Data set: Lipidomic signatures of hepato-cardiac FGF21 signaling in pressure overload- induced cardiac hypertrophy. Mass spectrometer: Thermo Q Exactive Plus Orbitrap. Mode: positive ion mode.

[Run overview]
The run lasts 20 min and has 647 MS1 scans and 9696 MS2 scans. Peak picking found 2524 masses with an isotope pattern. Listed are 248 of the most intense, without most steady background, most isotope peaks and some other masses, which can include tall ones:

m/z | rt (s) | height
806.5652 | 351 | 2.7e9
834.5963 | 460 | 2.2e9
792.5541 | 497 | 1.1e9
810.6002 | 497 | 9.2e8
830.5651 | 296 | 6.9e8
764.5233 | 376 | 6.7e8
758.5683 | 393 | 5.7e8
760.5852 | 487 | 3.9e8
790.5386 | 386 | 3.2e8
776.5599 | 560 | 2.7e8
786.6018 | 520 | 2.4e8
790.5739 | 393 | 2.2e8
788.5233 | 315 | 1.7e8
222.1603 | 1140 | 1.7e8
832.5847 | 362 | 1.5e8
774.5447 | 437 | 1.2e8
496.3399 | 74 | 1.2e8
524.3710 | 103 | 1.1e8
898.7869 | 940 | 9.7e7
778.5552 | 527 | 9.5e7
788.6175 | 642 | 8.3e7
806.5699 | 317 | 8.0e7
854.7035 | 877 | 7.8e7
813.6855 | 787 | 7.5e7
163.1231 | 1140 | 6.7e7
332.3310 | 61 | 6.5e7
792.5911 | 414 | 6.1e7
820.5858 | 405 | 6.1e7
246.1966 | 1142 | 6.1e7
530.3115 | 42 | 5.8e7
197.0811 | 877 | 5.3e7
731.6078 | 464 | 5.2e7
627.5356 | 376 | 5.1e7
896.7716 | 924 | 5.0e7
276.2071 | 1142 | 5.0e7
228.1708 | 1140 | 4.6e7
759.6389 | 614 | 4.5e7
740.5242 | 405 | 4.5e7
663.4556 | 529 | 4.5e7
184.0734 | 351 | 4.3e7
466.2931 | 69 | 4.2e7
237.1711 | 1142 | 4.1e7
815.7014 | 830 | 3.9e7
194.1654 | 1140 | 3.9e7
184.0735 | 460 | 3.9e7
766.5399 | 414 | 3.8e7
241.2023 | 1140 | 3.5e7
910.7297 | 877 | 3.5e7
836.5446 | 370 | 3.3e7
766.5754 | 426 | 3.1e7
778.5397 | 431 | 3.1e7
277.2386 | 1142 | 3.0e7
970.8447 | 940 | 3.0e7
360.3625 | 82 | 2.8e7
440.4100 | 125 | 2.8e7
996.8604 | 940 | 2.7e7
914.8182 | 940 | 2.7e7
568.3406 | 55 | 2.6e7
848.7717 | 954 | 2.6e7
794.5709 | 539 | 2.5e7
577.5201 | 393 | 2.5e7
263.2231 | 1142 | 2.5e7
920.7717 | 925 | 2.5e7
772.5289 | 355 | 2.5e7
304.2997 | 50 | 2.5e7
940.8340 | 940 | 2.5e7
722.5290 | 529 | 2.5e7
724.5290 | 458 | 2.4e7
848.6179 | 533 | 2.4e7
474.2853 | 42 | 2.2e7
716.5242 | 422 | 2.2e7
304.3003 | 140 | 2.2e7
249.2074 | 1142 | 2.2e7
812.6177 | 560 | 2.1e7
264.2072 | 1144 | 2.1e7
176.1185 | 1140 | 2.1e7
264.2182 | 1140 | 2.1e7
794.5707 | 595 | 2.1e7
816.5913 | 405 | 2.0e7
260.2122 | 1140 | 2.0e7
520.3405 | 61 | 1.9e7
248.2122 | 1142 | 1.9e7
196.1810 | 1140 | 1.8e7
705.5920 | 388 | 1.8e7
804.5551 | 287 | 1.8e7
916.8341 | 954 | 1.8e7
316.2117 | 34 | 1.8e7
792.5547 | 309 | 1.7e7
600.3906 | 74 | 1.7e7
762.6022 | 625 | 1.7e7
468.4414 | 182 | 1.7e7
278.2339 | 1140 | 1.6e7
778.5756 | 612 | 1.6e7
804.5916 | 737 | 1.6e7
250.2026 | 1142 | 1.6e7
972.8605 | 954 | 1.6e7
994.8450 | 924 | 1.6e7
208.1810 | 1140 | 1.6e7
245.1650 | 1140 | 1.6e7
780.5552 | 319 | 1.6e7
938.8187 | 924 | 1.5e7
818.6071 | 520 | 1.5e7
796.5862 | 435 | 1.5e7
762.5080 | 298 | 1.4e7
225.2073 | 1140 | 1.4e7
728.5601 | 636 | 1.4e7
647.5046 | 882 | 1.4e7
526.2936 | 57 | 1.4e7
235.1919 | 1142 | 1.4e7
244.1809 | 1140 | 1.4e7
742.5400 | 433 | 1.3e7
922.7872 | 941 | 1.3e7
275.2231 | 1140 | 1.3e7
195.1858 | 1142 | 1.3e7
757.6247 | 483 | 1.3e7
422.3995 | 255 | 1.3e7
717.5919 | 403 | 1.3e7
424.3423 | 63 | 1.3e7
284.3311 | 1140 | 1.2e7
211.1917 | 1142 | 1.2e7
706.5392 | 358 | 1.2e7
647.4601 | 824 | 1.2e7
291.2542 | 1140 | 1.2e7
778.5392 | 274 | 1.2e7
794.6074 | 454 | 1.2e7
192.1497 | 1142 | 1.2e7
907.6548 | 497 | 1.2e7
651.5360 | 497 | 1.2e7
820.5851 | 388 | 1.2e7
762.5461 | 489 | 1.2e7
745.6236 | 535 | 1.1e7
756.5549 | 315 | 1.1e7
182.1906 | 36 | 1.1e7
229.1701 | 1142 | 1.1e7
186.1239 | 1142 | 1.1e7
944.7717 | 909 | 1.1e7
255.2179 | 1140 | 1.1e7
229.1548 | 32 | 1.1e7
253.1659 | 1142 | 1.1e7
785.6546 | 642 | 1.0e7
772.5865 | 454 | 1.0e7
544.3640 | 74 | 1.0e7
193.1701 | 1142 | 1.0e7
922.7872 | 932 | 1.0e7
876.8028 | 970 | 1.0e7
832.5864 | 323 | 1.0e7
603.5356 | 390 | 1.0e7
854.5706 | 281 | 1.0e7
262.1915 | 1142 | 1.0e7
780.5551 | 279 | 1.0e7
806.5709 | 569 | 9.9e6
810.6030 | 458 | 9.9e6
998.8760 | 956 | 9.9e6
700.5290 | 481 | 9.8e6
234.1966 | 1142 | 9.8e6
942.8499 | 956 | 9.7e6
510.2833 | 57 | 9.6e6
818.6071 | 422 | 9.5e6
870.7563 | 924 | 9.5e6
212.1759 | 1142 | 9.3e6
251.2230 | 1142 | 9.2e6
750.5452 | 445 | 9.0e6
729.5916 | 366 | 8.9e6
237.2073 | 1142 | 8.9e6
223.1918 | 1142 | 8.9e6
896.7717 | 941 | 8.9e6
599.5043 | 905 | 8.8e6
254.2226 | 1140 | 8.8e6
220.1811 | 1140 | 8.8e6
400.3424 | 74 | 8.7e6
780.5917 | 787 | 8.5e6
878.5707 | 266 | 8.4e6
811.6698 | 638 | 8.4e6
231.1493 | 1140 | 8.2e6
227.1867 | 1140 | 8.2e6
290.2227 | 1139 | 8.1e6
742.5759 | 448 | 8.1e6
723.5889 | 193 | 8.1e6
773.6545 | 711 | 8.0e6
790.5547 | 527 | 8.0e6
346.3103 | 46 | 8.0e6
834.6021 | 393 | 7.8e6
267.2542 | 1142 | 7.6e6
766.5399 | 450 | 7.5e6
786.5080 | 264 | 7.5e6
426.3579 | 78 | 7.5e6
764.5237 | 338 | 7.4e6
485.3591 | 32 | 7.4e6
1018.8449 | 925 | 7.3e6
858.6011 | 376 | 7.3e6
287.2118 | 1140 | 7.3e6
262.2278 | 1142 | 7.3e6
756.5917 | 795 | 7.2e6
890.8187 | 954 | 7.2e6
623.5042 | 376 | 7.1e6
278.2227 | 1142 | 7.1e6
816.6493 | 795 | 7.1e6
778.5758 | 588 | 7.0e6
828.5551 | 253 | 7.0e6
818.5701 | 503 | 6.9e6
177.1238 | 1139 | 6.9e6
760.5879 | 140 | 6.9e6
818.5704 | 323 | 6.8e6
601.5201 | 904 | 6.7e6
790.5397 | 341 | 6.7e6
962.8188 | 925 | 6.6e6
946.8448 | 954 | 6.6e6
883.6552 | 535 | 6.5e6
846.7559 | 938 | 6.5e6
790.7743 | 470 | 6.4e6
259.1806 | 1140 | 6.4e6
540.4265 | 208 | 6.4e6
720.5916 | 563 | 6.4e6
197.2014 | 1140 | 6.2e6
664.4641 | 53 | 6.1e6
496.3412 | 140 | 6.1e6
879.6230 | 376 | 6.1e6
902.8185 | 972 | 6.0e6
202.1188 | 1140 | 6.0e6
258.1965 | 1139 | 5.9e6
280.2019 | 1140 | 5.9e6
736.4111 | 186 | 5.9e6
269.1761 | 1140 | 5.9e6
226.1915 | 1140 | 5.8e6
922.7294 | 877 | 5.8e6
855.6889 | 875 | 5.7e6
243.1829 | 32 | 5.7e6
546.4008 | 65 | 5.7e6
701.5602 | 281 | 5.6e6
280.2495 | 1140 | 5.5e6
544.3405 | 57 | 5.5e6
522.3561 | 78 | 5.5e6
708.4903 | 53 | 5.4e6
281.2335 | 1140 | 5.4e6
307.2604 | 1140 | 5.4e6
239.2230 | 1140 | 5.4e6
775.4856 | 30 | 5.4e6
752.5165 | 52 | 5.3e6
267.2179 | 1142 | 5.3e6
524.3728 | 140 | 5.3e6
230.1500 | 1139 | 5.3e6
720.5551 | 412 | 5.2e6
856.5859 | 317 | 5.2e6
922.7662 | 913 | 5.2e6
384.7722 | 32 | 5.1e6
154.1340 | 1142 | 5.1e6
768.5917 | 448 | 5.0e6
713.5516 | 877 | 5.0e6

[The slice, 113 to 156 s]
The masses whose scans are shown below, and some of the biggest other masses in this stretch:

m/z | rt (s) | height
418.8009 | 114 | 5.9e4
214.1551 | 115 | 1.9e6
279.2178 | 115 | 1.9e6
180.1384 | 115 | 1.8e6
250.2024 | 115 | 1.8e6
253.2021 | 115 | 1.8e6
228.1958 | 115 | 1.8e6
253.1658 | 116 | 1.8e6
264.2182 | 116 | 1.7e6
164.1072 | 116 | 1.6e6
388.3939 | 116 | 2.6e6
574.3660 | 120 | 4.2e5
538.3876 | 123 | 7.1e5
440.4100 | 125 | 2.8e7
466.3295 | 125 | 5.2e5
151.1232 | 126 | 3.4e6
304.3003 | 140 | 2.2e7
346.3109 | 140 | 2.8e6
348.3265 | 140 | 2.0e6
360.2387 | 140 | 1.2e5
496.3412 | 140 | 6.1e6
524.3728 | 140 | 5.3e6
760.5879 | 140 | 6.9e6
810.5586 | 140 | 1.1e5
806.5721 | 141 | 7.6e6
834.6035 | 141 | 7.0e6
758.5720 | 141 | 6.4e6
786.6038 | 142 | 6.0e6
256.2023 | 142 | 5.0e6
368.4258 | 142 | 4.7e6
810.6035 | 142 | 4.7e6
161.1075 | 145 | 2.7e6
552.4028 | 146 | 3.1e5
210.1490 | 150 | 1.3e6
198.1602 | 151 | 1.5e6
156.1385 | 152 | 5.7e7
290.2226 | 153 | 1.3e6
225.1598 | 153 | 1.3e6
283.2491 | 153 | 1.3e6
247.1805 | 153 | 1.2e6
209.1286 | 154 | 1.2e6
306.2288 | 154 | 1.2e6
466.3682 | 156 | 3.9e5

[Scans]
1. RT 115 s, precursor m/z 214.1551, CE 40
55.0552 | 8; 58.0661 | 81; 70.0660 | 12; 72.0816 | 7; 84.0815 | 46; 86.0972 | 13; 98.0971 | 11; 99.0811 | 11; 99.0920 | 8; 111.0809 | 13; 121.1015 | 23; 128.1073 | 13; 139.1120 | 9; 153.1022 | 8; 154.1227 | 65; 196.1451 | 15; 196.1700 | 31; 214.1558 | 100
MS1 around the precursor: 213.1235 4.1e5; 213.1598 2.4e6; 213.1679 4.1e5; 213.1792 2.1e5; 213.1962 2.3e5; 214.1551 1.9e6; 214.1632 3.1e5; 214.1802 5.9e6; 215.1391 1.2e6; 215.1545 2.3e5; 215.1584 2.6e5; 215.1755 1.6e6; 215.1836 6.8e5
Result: Best ion formula, uncertain: C10H20N3O2+. The spectrum may be mixed.
Peak assignments:
  m/z 55.0552 C4H7+
  m/z 58.0661 C3H8N+
  m/z 70.0660 C4H8N+
  m/z 72.0816 C4H10N+
  m/z 84.0815 C5H10N+
  m/z 86.0972 C5H12N+
  m/z 98.0971 C6H12N+
  m/z 99.0811 C6H11O+
  m/z 99.0920 C5H11N2+
  m/z 111.0809 C7H11O+
  m/z 121.1015 C9H13+ loss of CH7N3O2
  m/z 128.1073 C7H14NO+ loss of C3H6N2O
  m/z 139.1120 C9H15O+ loss of CH5N3O
  m/z 153.1022 C8H13N2O+ loss of C2H7NO
  m/z 154.1227 C9H16NO+ loss of CH4N2O
  m/z 196.1451 C10H18N3O+ loss of H2O
  m/z 214.1558 C10H20N3O2+ precursor

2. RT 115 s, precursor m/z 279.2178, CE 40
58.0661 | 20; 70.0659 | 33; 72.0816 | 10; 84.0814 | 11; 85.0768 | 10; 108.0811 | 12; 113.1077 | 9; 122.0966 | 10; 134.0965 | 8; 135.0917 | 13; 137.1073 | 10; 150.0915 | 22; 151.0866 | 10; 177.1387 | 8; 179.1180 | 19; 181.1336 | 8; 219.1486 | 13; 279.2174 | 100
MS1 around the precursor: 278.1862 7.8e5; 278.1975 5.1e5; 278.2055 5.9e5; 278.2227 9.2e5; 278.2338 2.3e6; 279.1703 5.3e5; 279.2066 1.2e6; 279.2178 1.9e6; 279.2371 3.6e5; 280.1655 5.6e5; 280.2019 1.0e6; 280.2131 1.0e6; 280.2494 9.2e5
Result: Candidate ion formulas, none certain: C15H27N4O+ 0.16. By mass alone: 113.1077 C6H13N2+, 108.0811 C7H10N+, 85.0768 C4H9N2+, 84.0814 C5H10N+, 72.0816 C4H10N+, 70.0659 C4H8N+, 58.0661 C3H8N+. Commonly read as 84.0814 (lysine or pipecolate immonium), 70.0659 (proline immonium), though other structures fit. The spectrum may be mixed.

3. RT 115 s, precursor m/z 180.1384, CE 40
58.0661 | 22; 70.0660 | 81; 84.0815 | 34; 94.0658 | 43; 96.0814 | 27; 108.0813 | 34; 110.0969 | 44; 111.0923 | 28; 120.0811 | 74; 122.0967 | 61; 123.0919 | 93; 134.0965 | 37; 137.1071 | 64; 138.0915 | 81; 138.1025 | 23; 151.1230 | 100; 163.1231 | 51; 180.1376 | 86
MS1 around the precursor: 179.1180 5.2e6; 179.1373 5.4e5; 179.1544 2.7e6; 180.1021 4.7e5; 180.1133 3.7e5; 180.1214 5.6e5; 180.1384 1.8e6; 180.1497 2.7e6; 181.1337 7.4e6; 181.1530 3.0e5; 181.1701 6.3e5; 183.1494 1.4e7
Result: Best ion formula, uncertain: C11H18NO+. The spectrum may be mixed.
Peak assignments:
  m/z 58.0661 C3H8N+
  m/z 70.0660 C4H8N+
  m/z 84.0815 C5H10N+ loss of C6H8O
  m/z 94.0658 C6H8N+ loss of C5H10O
  m/z 96.0814 C6H10N+ loss of C5H8O
  m/z 108.0813 C7H10N+ loss of C4H8O
  m/z 110.0969 C7H12N+ loss of C4H6O
  m/z 138.0915 C8H12NO+ loss of C3H6
  m/z 180.1376 C11H18NO+ precursor

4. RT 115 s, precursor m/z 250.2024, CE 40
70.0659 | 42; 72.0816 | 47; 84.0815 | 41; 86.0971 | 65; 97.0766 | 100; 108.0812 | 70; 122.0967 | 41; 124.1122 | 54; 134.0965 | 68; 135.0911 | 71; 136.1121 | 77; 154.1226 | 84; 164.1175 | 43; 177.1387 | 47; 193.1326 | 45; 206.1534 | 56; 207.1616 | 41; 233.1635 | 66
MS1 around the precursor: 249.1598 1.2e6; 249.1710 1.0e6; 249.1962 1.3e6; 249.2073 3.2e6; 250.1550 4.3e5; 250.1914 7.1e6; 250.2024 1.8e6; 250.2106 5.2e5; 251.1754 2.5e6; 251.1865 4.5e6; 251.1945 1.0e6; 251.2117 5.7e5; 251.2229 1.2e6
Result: By mass alone: 97.0766 C5H9N2+, 86.0971 C5H12N+, 72.0816 C4H10N+. Commonly read as 86.0971 (leucine or isoleucine immonium), though other structures fit. The spectrum may be mixed.

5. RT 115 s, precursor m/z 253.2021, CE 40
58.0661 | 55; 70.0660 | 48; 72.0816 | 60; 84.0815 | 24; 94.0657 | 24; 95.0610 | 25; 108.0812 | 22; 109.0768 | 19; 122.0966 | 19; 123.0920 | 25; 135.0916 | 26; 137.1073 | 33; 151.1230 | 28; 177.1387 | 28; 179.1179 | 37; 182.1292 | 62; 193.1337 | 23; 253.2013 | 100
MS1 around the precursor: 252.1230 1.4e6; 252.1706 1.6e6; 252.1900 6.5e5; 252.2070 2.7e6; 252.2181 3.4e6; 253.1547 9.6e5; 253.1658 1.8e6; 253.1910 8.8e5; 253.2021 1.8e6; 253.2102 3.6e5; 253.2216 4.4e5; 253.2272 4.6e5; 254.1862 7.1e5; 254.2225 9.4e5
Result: Candidate ion formulas, none certain: C13H25N4O+ 0.11. By mass alone: 123.0920 C7H11N2+, 109.0768 C6H9N2+, 108.0812 C7H10N+, 95.0610 C5H7N2+, 94.0657 C6H8N+, 84.0815 C5H10N+, 72.0816 C4H10N+, 70.0660 C4H8N+, 58.0661 C3H8N+. Commonly read as 84.0815 (lysine or pipecolate immonium), 70.0660 (proline immonium), though other structures fit. The spectrum may be mixed.

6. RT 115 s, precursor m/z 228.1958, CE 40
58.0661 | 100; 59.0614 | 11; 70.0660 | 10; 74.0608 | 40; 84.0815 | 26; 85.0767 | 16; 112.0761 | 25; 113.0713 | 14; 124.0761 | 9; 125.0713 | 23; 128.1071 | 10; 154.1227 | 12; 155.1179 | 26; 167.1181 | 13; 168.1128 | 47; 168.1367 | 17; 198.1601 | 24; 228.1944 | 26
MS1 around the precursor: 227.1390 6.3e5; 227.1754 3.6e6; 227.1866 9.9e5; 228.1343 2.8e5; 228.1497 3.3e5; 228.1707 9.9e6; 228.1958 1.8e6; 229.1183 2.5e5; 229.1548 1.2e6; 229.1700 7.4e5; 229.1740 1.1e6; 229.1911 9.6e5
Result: Best ion formula, uncertain: C13H26NO2+. The spectrum may be mixed.
Peak assignments:
  m/z 58.0661 C3H8N+
  m/z 70.0660 C4H8N+
  m/z 74.0608 C3H8NO+
  m/z 84.0815 C5H10N+
  m/z 112.0761 C6H10NO+
  m/z 124.0761 C7H10NO+
  m/z 128.1071 C7H14NO+
  m/z 154.1227 C9H16NO+ loss of C4H10O
  m/z 228.1944 C13H26NO2+ precursor

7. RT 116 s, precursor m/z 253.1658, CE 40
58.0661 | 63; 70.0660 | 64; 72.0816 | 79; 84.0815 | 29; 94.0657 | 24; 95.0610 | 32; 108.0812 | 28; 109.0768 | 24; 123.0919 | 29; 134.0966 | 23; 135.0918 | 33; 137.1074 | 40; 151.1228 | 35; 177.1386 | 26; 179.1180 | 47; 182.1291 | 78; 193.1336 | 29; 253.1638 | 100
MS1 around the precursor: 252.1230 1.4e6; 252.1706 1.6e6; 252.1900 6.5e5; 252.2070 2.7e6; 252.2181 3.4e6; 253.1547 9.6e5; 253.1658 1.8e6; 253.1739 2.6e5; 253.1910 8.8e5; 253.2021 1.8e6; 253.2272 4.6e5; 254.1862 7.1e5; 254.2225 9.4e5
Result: By mass alone: 137.1074 C8H13N2+, 123.0919 C7H11N2+, 109.0768 C6H9N2+, 108.0812 C7H10N+, 95.0610 C5H7N2+, 94.0657 C6H8N+, 84.0815 C5H10N+, 72.0816 C4H10N+, 70.0660 C4H8N+, 58.0661 C3H8N+. Commonly read as 84.0815 (lysine or pipecolate immonium), 70.0660 (proline immonium), though other structures fit. The spectrum may be mixed.

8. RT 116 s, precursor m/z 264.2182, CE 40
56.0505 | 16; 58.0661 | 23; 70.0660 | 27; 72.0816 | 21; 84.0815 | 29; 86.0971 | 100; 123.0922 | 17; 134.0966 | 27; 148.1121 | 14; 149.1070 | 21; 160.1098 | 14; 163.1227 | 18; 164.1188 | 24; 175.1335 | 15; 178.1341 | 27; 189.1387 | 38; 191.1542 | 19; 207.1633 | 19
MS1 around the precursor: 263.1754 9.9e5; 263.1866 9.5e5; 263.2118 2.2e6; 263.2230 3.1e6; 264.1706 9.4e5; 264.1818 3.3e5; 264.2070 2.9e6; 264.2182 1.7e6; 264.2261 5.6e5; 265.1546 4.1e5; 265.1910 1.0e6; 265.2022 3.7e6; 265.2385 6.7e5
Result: By mass alone: 164.1188 C9H14N3+, 123.0922 C7H11N2+, 86.0971 C5H12N+, 72.0816 C4H10N+, 58.0661 C3H8N+, 56.0505 C3H6N+. Commonly read as 86.0971 (leucine or isoleucine immonium), though other structures fit. The spectrum may be mixed.

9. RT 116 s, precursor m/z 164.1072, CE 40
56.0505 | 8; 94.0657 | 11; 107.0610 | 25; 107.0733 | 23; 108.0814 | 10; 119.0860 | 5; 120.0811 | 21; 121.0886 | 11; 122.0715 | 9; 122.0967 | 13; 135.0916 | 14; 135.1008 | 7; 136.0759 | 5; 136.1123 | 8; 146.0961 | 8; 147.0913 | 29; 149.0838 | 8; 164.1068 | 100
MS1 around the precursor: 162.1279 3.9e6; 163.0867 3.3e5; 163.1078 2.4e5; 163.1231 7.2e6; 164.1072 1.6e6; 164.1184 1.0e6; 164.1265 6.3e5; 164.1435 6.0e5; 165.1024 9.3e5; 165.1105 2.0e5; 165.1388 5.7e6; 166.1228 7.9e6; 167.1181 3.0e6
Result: The ion is C10H14NO+. The spectrum may be mixed.
Peak assignments:
  m/z 56.0505 C3H6N+
  m/z 94.0657 C6H8N+ loss of C4H6O
  m/z 107.0733 C7H9N+•
  m/z 108.0814 C7H10N+ loss of C3H4O
  m/z 119.0860 C9H11+ loss of CH3NO
  m/z 121.0886 C8H11N+•
  m/z 136.0759 C8H10NO+ loss of C2H4
  m/z 136.1123 C9H14N+ loss of CO
  m/z 149.0838 C9H11NO+•
  m/z 164.1068 C10H14NO+ precursor

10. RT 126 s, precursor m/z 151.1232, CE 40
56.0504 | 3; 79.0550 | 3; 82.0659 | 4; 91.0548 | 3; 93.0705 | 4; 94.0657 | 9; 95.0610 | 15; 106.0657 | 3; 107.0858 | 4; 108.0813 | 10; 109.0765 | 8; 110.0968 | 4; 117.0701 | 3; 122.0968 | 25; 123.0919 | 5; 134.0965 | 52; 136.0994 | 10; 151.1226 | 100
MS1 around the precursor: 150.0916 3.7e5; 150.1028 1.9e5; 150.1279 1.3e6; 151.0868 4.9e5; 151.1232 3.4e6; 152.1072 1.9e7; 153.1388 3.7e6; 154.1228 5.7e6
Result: The ion is C9H15N2+.
Peak assignments:
  m/z 56.0504 C3H6N+ loss of C6H9N
  m/z 79.0550 C6H7+ loss of C3H8N2
  m/z 82.0659 C5H8N+ loss of C4H7N
  m/z 91.0548 C7H7+ loss of C2H8N2
  m/z 93.0705 C7H9+ loss of C2H6N2
  m/z 94.0657 C6H8N+ loss of C3H7N
  m/z 95.0610 C5H7N2+ loss of C4H8
  m/z 106.0657 C7H8N+ loss of C2H7N
  m/z 107.0858 C8H11+ loss of CH4N2
  m/z 108.0813 C7H10N+ loss of C2H5N
  m/z 109.0765 C6H9N2+ loss of C3H6
  m/z 110.0968 C7H12N+ loss of C2H3N
  m/z 123.0919 C7H11N2+ loss of C2H4
  m/z 151.1226 C9H15N2+ precursor

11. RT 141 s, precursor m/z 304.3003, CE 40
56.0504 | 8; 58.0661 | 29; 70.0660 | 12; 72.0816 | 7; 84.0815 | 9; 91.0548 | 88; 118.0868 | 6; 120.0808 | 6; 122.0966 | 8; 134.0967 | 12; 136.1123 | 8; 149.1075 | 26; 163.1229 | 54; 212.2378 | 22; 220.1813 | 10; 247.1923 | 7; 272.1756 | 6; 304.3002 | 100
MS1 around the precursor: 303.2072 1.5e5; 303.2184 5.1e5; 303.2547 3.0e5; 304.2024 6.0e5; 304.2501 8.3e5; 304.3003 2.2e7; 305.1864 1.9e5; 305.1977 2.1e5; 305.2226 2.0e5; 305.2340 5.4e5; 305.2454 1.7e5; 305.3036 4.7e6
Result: Tentatively Benzododecinium, CCCCCCCCCCCC[N+](C)(C)Cc1ccccc1 or a related isomer (C21H38N, [M]+).
Peak assignments:
  m/z 56.0504 C3H6N+
  m/z 58.0661 C3H8N+
  m/z 70.0660 C4H8N+
  m/z 72.0816 C4H10N+
  m/z 84.0815 C5H10N+
  m/z 91.0548 C7H7+
  m/z 136.1123 C9H14N+
  m/z 212.2378 C14H30N+ loss of C7H8
  m/z 304.3002 C21H38N+ precursor

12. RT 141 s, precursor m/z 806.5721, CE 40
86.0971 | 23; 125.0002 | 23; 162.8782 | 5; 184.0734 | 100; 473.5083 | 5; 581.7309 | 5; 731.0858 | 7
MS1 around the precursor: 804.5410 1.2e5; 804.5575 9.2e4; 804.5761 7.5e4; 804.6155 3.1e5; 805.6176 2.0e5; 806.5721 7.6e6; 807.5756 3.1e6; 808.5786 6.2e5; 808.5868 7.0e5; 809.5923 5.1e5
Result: PC 38:6, C46H80NO8P, [M+H]+; phosphatidylcholine by its class-specific fragments.
Peak assignments:
  m/z 86.0971 C5H12N+
  m/z 125.0002 C2H6O4P+
  m/z 184.0734 C5H15NO4P+

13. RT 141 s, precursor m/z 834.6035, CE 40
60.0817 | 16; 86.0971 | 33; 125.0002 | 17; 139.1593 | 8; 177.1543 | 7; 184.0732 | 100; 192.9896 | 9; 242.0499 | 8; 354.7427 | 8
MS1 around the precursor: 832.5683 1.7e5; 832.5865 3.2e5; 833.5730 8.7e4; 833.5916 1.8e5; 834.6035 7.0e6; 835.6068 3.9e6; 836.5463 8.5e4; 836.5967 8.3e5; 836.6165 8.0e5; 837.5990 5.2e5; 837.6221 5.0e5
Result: Lipid: PC 40:6 (C48H84NO8P, [M+H]+).
Peak assignments:
  m/z 60.0817 C3H10N+
  m/z 86.0971 C5H12N+
  m/z 125.0002 C2H6O4P+

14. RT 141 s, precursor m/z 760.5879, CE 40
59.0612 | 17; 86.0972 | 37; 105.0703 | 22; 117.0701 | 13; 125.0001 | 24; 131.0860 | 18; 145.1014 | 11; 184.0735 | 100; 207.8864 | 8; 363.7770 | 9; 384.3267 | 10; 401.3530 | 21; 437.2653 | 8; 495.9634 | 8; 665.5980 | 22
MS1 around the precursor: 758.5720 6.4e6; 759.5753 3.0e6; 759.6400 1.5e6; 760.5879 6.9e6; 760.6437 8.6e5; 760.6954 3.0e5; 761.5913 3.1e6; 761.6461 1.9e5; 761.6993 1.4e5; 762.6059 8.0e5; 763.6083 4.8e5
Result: Level 3: PC 34:1 | C42H82NO8P | [M+H]+.
Peak assignments:
  m/z 86.0972 C5H12N+
  m/z 105.0703 C8H9+
  m/z 117.0701 C9H9+
  m/z 125.0001 C2H6O4P+
  m/z 131.0860 C10H11+
  m/z 145.1014 C11H13+
  m/z 184.0735 C5H15NO4P+
  m/z 384.3267 C26H42NO+

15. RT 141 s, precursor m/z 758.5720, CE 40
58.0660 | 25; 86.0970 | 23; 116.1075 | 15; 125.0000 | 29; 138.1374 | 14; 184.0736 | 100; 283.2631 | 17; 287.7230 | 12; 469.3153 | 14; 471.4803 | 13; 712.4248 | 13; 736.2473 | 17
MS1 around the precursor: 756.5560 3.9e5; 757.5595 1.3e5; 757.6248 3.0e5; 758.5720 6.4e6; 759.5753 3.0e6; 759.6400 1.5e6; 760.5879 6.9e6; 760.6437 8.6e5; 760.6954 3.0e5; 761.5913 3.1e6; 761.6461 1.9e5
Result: phosphatidylcholine; PC 34:2; C42H80NO8P; [M+H]+.
Peak assignments:
  m/z 58.0660 C3H8N+
  m/z 86.0970 C5H12N+
  m/z 116.1075 C6H14NO+
  m/z 125.0000 C2H6O4P+
  m/z 184.0736 C5H15NO4P+
  m/z 471.4803 C30H63O3+

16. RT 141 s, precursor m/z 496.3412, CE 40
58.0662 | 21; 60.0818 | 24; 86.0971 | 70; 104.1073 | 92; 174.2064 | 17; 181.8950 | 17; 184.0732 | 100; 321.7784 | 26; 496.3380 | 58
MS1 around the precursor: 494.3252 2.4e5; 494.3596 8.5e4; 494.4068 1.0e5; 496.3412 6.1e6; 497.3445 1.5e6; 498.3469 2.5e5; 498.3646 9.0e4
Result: LPC 16:0, C24H50NO7P, [M+H]+; lysophosphatidylcholine by its class-specific fragments.
Peak assignments:
  m/z 58.0662 C3H8N+
  m/z 60.0818 C3H10N+
  m/z 86.0971 C5H12N+
  m/z 104.1073 C5H14NO+
  m/z 496.3380 C24H51NO7P+ precursor

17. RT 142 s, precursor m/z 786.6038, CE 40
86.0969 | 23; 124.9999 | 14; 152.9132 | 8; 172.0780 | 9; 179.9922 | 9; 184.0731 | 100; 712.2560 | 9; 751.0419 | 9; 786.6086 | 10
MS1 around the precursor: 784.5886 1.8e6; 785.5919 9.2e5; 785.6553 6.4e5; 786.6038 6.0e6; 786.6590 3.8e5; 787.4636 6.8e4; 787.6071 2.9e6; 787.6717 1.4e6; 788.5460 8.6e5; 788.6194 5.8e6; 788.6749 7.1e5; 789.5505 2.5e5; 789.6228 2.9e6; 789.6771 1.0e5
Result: PC 36:2, C44H84NO8P, [M+H]+; phosphatidylcholine by its class-specific fragments.
Peak assignments:
  m/z 86.0969 C5H12N+
  m/z 124.9999 C2H6O4P+
  m/z 786.6086 C44H85NO8P+ precursor

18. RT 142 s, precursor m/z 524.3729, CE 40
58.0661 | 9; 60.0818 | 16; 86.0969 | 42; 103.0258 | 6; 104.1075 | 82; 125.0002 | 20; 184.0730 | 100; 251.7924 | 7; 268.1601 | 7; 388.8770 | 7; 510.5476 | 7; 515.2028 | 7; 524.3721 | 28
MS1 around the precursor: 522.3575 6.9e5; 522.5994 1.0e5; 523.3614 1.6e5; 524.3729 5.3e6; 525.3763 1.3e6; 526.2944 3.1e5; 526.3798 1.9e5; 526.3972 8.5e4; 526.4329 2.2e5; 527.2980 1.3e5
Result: Fragments are those of a lysophosphatidylcholine. Mass fits LPC 18:0, C26H54NO7P, as [M+H]+.
Peak assignments:
  m/z 58.0661 C3H8N+
  m/z 60.0818 C3H10N+
  m/z 86.0969 C5H12N+
  m/z 104.1075 C5H14NO+
  m/z 125.0002 C2H6O4P+
  m/z 524.3721 C26H55NO7P+ precursor

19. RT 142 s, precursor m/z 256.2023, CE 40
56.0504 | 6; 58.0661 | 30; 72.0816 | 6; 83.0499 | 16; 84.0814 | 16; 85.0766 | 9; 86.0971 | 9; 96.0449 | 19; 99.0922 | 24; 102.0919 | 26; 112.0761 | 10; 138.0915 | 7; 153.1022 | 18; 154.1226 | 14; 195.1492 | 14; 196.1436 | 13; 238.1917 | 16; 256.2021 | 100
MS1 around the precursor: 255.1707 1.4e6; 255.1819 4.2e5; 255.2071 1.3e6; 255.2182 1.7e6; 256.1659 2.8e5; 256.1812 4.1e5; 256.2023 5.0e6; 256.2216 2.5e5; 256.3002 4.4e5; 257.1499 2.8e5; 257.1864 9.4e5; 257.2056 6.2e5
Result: C13H26N3O2+ fits the precursor's mass; [M+H]+ of C13H25N3O2. Structure not assigned.
Peak assignments:
  m/z 56.0504 C3H6N+
  m/z 58.0661 C3H8N+
  m/z 72.0816 C4H10N+
  m/z 83.0499 C5H7O+
  m/z 84.0814 C5H10N+
  m/z 85.0766 C4H9N2+
  m/z 86.0971 C5H12N+
  m/z 96.0449 C5H6NO+
  m/z 99.0922 C5H11N2+
  m/z 102.0919 C5H12NO+
  m/z 112.0761 C6H10NO+
  m/z 138.0915 C8H12NO+
  m/z 153.1022 C8H13N2O+
  m/z 154.1226 C9H16NO+
  m/z 238.1917 C13H24N3O+ loss of H2O
  m/z 256.2021 C13H26N3O2+ precursor

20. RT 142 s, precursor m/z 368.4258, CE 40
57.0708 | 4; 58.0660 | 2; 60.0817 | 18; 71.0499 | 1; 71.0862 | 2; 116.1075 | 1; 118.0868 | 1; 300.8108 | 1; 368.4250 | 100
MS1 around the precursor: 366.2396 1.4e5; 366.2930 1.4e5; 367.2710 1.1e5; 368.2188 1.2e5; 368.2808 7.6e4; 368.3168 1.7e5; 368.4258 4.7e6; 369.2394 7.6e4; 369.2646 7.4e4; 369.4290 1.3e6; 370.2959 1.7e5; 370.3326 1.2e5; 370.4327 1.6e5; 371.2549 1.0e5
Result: The ion is C25H54N+. Likely class: Organonitrogen compounds.
Peak assignments:
  m/z 57.0708 C4H9+
  m/z 58.0660 C3H8N+
  m/z 60.0817 C3H10N+
  m/z 71.0862 C5H11+
  m/z 368.4250 C25H54N+ precursor

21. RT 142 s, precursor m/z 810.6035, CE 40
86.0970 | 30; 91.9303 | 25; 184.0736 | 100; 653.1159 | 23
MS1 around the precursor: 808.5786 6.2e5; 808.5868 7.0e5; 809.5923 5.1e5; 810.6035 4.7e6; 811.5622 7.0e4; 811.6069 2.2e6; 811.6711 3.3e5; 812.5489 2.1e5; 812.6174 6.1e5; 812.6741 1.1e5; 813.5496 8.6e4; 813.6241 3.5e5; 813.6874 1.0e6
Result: Ion C46H85NO8P+, likely [M+H]+ of C46H84NO8P; structure open. Likely class: Glycerophospholipids.
Peak assignments:
  m/z 86.0970 C5H12N+
  m/z 184.0736 C5H15NO4P+

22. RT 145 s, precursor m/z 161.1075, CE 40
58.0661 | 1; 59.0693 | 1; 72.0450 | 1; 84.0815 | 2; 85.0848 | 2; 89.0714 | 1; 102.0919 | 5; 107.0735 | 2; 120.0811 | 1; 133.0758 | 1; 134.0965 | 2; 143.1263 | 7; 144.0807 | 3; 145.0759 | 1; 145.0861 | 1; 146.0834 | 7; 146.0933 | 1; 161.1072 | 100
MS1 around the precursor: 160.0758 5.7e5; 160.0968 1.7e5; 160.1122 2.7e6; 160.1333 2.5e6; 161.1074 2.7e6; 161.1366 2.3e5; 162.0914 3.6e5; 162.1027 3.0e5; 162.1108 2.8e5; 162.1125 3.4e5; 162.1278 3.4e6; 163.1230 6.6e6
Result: Best ion formula, uncertain: C10H13N2+. This spectrum alone may not be enough to confirm it.

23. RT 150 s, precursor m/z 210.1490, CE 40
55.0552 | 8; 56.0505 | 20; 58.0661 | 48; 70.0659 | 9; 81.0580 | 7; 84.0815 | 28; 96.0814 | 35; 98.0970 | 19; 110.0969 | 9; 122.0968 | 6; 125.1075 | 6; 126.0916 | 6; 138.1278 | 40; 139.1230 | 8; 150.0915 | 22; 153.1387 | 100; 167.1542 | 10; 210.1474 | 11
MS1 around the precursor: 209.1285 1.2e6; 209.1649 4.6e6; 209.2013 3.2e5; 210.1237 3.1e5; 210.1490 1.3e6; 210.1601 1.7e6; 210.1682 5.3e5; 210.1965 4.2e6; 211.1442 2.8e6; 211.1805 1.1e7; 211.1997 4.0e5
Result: Best ion formula, uncertain: C12H20NO2+. This spectrum alone may not be enough to confirm it. The spectrum may be mixed.
Peak assignments:
  m/z 55.0552 C4H7+
  m/z 56.0505 C3H6N+
  m/z 58.0661 C3H8N+
  m/z 70.0659 C4H8N+
  m/z 84.0815 C5H10N+
  m/z 96.0814 C6H10N+
  m/z 98.0970 C6H12N+
  m/z 110.0969 C7H12N+
  m/z 126.0916 C7H12NO+ loss of C5H8O
  m/z 138.1278 C9H16N+ loss of C3H4O2
  m/z 150.0915 C9H12NO+ loss of C3H8O

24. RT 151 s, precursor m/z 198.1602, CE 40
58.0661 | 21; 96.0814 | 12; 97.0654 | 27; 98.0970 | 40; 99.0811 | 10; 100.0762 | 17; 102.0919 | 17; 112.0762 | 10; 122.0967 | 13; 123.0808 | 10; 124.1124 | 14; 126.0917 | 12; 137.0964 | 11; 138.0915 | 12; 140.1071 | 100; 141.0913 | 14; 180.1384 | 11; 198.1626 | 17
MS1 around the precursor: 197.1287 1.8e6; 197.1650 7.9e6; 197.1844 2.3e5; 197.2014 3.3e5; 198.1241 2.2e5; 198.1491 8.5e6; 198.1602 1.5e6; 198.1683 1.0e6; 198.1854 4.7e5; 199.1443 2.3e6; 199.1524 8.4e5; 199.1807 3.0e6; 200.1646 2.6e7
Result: Best ion formula, uncertain: C10H20N3O+. The spectrum may be mixed.
Peak assignments:
  m/z 58.0661 C3H8N+
  m/z 96.0814 C6H10N+
  m/z 97.0654 C6H9O+
  m/z 98.0970 C6H12N+
  m/z 99.0811 C6H11O+ loss of C4H9N3
  m/z 100.0762 C5H10NO+ loss of C5H10N2
  m/z 102.0919 C5H12NO+ loss of C5H8N2
  m/z 112.0762 C6H10NO+ loss of C4H10N2
  m/z 123.0808 C8H11O+ loss of C2H9N3
  m/z 124.1124 C8H14N+ loss of C2H6N2O
  m/z 126.0917 C7H12NO+ loss of C3H8N2
  m/z 137.0964 C9H13O+ loss of CH7N3
  m/z 138.0915 C8H12NO+ loss of C2H8N2
  m/z 140.1071 C8H14NO+ loss of C2H6N2
  m/z 198.1626 C10H20N3O+ precursor

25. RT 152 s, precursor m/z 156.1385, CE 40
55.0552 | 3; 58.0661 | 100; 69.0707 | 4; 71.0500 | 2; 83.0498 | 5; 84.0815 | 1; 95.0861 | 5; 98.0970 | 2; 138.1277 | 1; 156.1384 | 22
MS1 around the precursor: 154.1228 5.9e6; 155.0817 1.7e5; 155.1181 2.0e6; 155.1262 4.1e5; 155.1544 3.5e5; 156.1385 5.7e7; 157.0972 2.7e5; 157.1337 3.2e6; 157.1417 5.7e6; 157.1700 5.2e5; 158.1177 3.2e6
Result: Likely Triacetonamine, CC1(C)CC(=O)CC(C)(C)N1 (C9H17NO, [M+H]+).
Peak assignments:
  m/z 58.0661 C3H8N+ loss of C6H10O
  m/z 83.0498 C5H7O+ loss of C4H11N
  m/z 95.0861 C7H11+ loss of C2H7NO
  m/z 156.1384 C9H18NO+ precursor
Ranked candidates for C9H17NO [M+H]+:
  Triacetonamine, CC1(C)CC(=O)CC(C)(C)N1 (85%)
  none of these (15%)

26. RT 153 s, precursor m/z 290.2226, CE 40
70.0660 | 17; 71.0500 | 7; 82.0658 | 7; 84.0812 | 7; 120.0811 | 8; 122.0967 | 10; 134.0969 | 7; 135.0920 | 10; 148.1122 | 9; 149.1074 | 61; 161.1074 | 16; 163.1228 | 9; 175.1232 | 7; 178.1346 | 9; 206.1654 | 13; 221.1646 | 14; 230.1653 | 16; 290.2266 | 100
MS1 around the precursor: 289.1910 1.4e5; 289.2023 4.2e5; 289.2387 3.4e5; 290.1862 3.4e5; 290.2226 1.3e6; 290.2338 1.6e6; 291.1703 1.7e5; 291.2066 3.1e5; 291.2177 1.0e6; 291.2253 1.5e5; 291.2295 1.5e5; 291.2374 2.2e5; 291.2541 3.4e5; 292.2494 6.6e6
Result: By mass alone: 148.1122 C10H14N+, 84.0812 C5H10N+, 82.0658 C5H8N+, 71.0500 C4H7O+, 70.0660 C4H8N+. Commonly read as 70.0660 (proline immonium), though other structures fit. The spectrum may be mixed.

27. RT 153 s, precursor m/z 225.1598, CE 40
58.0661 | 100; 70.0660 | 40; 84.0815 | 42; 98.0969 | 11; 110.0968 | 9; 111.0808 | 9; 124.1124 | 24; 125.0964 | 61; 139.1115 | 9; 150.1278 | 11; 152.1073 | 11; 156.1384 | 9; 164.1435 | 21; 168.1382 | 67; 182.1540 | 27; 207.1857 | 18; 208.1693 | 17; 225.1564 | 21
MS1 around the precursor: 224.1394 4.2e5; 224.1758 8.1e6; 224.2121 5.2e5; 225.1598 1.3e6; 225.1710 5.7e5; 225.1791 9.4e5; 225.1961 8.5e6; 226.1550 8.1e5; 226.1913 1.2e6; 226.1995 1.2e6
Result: Best ion formula, uncertain: C12H21N2O2+. Another ion of the same compound would help confirm this. The spectrum may be mixed.
Peak assignments:
  m/z 58.0661 C3H8N+
  m/z 70.0660 C4H8N+
  m/z 84.0815 C5H10N+
  m/z 98.0969 C6H12N+
  m/z 110.0968 C7H12N+
  m/z 111.0808 C7H11O+
  m/z 124.1124 C8H14N+
  m/z 125.0964 C8H13O+
  m/z 150.1278 C10H16N+ loss of C2H5NO2
  m/z 152.1073 C9H14NO+ loss of C3H7NO
  m/z 156.1384 C9H18NO+ loss of C3H3NO
  m/z 164.1435 C11H18N+ loss of CH3NO2
  m/z 168.1382 C10H18NO+ loss of C2H3NO
  m/z 182.1540 C11H20NO+ loss of HNCO

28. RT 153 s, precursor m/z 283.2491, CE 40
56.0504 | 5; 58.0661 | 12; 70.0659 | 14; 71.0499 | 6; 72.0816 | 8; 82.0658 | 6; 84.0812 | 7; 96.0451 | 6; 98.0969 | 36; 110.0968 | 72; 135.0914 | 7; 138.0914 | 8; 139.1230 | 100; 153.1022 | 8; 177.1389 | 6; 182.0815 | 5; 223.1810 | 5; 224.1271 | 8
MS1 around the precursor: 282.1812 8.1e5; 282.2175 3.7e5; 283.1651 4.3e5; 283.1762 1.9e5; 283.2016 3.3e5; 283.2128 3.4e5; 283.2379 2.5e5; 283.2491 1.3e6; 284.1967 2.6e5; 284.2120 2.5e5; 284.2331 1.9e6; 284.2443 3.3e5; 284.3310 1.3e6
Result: By mass alone: 110.0968 C7H12N+, 98.0969 C6H12N+, 96.0451 C5H6NO+, 84.0812 C5H10N+, 82.0658 C5H8N+, 72.0816 C4H10N+, 71.0499 C4H7O+, 70.0659 C4H8N+, 58.0661 C3H8N+, 56.0504 C3H6N+. The spectrum may be mixed.

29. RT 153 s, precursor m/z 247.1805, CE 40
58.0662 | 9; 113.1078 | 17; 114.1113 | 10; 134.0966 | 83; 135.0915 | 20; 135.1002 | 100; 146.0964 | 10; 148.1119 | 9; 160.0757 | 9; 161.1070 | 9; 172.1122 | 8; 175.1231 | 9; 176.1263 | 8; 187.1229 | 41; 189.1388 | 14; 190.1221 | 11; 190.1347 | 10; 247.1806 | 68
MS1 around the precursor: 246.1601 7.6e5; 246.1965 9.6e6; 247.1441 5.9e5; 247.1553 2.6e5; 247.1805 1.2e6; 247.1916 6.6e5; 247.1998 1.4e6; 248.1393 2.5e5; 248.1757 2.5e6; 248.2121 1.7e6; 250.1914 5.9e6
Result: Best ion formula, uncertain: C15H23N2O+. Another ion of the same compound would help confirm this. The spectrum may be mixed.

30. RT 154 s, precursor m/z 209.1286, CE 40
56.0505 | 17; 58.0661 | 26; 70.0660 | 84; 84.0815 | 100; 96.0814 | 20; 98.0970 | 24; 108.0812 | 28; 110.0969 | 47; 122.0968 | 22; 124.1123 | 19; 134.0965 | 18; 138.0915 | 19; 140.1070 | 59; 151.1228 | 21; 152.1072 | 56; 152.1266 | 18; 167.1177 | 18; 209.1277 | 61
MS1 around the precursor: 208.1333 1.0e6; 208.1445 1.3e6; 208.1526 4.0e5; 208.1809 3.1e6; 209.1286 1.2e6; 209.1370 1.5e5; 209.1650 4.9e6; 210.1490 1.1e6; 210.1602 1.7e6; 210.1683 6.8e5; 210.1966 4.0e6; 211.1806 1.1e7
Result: Best ion formula, uncertain: C11H17N2O2+. Another ion of the same compound would help confirm this. The spectrum may be mixed.
Peak assignments:
  m/z 56.0505 C3H6N+
  m/z 58.0661 C3H8N+
  m/z 70.0660 C4H8N+
  m/z 84.0815 C5H10N+
  m/z 96.0814 C6H10N+
  m/z 98.0970 C6H12N+
  m/z 108.0812 C7H10N+
  m/z 110.0969 C7H12N+ loss of C4H5NO2
  m/z 124.1123 C8H14N+ loss of C3H3NO2
  m/z 138.0915 C8H12NO+ loss of C3H5NO
  m/z 140.1070 C8H14NO+ loss of C3H3NO
  m/z 151.1228 C9H15N2+ loss of C2H2O2
  m/z 152.1072 C9H14NO+ loss of C2H3NO
  m/z 209.1277 C11H17N2O2+ precursor

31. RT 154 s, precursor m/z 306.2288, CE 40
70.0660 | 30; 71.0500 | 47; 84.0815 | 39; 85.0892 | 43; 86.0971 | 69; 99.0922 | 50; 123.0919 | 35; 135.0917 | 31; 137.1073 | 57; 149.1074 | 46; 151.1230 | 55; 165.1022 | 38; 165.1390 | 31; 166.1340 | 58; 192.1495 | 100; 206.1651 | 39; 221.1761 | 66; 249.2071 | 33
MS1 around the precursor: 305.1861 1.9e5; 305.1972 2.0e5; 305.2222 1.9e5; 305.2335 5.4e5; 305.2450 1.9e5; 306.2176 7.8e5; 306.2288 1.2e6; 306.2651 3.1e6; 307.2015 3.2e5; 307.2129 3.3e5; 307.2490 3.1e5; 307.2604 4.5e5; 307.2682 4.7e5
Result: By mass alone: 165.1390 C10H17N2+, 123.0919 C7H11N2+, 99.0922 C5H11N2+, 86.0971 C5H12N+, 84.0815 C5H10N+, 71.0500 C4H7O+, 70.0660 C4H8N+. Commonly read as 86.0971 (leucine or isoleucine immonium), 84.0815 (lysine or pipecolate immonium), 70.0660 (proline immonium), though other structures fit. The spectrum may be mixed.

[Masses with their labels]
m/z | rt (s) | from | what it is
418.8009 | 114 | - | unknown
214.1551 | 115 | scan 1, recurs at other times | tentatively C10H20N3O2+ (the spectrum may be mixed) (perhaps background, or a peak's tail)
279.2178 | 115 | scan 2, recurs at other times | unknown (perhaps background, or a peak's tail)
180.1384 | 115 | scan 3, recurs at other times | tentatively C11H18NO+ (the spectrum may be mixed) (perhaps background, or a peak's tail)
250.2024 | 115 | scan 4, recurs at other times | unknown (perhaps background, or a peak's tail)
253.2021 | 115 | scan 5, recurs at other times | unknown (perhaps background, or a peak's tail)
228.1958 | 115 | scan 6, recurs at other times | tentatively C13H26NO2+ (the spectrum may be mixed) (perhaps background, or a peak's tail)
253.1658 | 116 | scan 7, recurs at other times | unknown (perhaps background, or a peak's tail)
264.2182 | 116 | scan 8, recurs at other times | unknown (perhaps background, or a peak's tail)
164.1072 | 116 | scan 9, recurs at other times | C10H14NO+ (the spectrum may be mixed) (perhaps background, or a peak's tail)
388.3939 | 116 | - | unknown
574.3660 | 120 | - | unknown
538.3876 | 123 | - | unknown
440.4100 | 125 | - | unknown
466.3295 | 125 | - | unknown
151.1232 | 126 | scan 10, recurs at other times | C9H15N2+ (perhaps background, or a peak's tail)
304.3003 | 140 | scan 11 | tentatively Benzododecinium or an isomer, C21H38N [M]+, usually a lab contaminant
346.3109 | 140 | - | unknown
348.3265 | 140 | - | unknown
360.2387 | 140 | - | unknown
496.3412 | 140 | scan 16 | LPC 16:0, C24H50NO7P [M+H]+
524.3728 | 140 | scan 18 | LPC 18:0, C26H54NO7P [M+H]+
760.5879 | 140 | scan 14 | PC 34:1, C42H82NO8P [M+H]+
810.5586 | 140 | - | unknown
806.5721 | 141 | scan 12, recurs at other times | PC 38:6, C46H80NO8P [M+H]+ (perhaps background, or a peak's tail)
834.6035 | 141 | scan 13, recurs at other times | PC 40:6, C48H84NO8P [M+H]+ (perhaps background, or a peak's tail)
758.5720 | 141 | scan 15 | PC 34:2, C42H80NO8P [M+H]+
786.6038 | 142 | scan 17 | PC 36:2, C44H84NO8P [M+H]+
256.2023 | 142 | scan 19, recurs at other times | probably C13H25N3O2 [M+H]+ (perhaps background, or a peak's tail)
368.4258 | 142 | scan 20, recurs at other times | C25H54N+ (perhaps background, or a peak's tail)
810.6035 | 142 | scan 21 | probably C46H84NO8P [M+H]+
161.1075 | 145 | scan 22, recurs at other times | tentatively C10H13N2+ (perhaps background, or a peak's tail)
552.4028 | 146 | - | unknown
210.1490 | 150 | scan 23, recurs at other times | tentatively C12H20NO2+ (the spectrum may be mixed) (perhaps background, or a peak's tail)
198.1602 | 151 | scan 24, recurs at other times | tentatively C10H20N3O+ (the spectrum may be mixed) (perhaps background, or a peak's tail)
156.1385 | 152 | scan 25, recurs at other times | likely Triacetonamine, C9H17NO [M+H]+, usually a lab contaminant (perhaps background, or a peak's tail)
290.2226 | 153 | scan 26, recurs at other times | unknown (perhaps background, or a peak's tail)
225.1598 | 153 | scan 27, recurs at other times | tentatively C12H21N2O2+ (the spectrum may be mixed) (perhaps background, or a peak's tail)
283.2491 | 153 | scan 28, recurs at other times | unknown (perhaps background, or a peak's tail)
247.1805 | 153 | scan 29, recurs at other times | tentatively C15H23N2O+ (the spectrum may be mixed) (perhaps background, or a peak's tail)
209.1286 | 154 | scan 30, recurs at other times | tentatively C11H17N2O2+ (the spectrum may be mixed) (perhaps background, or a peak's tail)
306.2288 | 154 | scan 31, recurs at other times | unknown (perhaps background, or a peak's tail)
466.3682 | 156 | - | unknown